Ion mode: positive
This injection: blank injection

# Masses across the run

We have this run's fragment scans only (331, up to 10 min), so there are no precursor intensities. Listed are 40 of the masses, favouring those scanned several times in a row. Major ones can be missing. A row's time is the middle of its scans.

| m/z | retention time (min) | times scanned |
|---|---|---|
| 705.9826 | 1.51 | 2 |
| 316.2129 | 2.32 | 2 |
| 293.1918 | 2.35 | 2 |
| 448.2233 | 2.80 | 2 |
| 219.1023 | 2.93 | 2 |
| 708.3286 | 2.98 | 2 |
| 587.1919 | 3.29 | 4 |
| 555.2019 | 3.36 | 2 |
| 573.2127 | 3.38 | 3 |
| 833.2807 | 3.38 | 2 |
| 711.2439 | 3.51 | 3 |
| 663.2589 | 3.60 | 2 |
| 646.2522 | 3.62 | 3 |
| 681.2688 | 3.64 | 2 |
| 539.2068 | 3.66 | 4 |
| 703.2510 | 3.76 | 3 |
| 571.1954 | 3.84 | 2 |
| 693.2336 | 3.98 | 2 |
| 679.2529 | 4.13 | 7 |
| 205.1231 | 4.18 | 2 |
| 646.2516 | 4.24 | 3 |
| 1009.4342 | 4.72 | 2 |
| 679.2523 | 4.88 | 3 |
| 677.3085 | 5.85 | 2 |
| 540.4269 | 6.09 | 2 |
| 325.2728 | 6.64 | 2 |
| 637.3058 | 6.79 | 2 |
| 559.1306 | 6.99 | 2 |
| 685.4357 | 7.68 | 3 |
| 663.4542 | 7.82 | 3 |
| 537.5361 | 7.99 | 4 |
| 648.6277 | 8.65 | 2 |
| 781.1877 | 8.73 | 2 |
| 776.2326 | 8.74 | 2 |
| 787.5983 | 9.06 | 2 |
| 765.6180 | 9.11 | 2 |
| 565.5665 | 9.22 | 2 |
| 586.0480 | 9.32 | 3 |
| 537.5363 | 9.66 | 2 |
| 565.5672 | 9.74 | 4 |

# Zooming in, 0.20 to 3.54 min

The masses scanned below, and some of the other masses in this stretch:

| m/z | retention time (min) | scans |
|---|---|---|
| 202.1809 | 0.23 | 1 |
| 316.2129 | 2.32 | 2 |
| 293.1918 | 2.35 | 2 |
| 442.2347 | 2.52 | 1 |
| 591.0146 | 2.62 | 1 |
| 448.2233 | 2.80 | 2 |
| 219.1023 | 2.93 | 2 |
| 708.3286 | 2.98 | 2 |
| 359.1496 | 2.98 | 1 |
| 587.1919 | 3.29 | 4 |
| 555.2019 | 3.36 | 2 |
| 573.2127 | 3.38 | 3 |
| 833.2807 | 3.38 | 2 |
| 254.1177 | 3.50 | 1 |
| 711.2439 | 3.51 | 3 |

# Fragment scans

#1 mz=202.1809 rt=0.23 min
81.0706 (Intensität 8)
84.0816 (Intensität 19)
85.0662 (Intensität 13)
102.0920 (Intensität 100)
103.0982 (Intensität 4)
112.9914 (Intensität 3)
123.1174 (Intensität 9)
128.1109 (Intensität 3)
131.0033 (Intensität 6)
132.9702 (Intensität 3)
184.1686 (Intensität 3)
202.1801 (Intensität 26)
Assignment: Putatively 4-Hydroxy-1-(2-hydroxyethyl)-2,2,6,6-tetramethylpiperidine (C11H23NO2, [M+H]+): CC1(C)CC(O)CC(C)(C)N1CCO.
Assigned peaks: 202.1801 C11H24NO2+ (precursor); 123.1174 C9H15+; 102.0920 C5H12NO+ loss of C6H12O; 85.0662 C5H9O+ loss of C6H15NO; 84.0816 C5H10N+ tetrahydropyridinium (piperidine type); 81.0706 C6H9+

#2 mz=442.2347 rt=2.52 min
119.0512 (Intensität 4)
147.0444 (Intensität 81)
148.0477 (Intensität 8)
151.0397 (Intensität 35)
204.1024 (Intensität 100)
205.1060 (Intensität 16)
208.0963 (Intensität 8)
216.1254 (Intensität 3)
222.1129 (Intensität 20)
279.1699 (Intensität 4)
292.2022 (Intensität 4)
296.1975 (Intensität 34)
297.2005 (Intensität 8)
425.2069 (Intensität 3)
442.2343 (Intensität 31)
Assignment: Ion C24H32N3O5+, likely [M+H]+ of C24H31N3O5; structure open. Estimated probability 0.99.
Possible structures for C24H31N3O5 [M+H]+ (probability): COc1cc(C(=O)NCCCCNCCCNC(=O)C=Cc2ccc(O)cc2)ccc1O (in silico), p=22%; other, p=78%
Assigned peaks: 442.2343 C24H32N3O5+ (precursor); 296.1975 C15H26N3O3+ loss of C9H6O2; 222.1129 C12H16NO3+; 204.1024 C12H14NO2+; 151.0397 C8H7O3+; 147.0444 C9H7O2+

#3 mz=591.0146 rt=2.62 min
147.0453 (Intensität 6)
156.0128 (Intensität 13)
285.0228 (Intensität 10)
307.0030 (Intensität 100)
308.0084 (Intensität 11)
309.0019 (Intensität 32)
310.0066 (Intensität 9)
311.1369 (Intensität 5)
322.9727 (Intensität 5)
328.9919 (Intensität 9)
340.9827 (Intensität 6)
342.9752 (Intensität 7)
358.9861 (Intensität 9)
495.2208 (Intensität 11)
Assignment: The ion is C20H18Cl2N8NaO4S2+. Estimated probability 0.97.

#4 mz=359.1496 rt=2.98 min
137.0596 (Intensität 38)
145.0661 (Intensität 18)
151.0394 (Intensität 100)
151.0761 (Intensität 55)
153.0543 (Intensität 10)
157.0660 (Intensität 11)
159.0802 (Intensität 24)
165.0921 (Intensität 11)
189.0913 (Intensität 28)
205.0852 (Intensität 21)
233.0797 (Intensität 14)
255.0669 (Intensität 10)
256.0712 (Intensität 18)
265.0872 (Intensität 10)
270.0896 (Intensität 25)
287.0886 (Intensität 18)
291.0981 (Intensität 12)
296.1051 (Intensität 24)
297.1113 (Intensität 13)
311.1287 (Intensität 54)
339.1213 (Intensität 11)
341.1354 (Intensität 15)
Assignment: The ion is C20H23O6+. Estimated probability 0.99.
Possible structures for C20H22O6 [M+H]+ (probability): COc1cc(C(=O)C2COC(c3ccc(O)c(OC)c3)C2C)ccc1O, p=19%; COc1cc(C(=O)C(C)C(C)C(=O)c2ccc(O)c(OC)c2)ccc1O, p=4%; other, p=77%
Assigned peaks: 311.1287 C19H19O4+ loss of CH4O2; 296.1051 C18H16O4+•; 270.0896 C16H14O4+•; 265.0872 C17H13O3+; 255.0669 C15H11O4+ loss of C5H12O2; 189.0913 C12H13O2+ loss of C8H10O4; 165.0921 C10H13O2+ loss of C10H10O4; 157.0660 C11H9O+; 151.0761 C9H11O2+; 151.0394 C8H7O3+; 145.0661 C10H9O+; 137.0596 C8H9O2+

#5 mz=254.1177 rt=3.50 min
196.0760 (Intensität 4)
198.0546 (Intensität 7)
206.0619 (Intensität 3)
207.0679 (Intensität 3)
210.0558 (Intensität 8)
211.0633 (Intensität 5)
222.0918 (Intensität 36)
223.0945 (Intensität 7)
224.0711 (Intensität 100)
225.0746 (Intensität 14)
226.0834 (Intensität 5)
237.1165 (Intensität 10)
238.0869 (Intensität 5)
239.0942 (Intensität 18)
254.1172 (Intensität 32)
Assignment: Ion C16H16NO2+, likely [M+H]+ of C16H15NO2; structure open. Estimated probability 0.97.
Possible structures for C16H15NO2 [M+H]+ (probability): 5,10-dimethoxy-4-methylbenzo[g]quinoline, COc1c2ccccc2c(OC)c2c(C)ccnc12, p=8%; 7-methoxy-9,9-dimethylacridin-2-one, COc1ccc2c(c1)C(C)(C)C1=CC(=O)C=CC1=N2, p=4%; other, p=88%
Assigned peaks: 254.1172 C16H16NO2+ (precursor); 238.0869 C15H12NO2+ loss of CH4; 237.1165 C16H15NO+•; 224.0711 C14H10NO2+ loss of C2H6; 222.0918 C15H12NO+ loss of CH4O; 210.0558 C13H8NO2+ loss of C3H8; 196.0760 C13H10NO+ loss of C3H6O

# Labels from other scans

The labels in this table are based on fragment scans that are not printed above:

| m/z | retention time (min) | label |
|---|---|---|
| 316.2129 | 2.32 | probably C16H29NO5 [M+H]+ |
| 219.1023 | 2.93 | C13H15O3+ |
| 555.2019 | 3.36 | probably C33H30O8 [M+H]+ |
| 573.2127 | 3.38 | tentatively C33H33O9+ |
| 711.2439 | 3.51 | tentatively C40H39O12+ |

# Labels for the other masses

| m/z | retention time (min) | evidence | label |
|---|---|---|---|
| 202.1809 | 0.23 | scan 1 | putatively 4-Hydroxy-1-(2-hydroxyethyl)-2,2,6,6-tetramethylpiperidine, C11H23NO2 [M+H]+, usually a lab contaminant |
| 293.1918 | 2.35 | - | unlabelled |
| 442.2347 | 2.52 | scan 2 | probably C24H31N3O5 [M+H]+ |
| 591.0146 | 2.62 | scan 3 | C20H18Cl2N8NaO4S2+ |
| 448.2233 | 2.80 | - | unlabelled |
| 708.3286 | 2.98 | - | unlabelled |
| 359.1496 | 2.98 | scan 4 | C20H23O6+ |
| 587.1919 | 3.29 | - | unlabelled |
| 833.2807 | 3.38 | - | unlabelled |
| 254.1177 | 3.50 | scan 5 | probably C16H15NO2 [M+H]+ |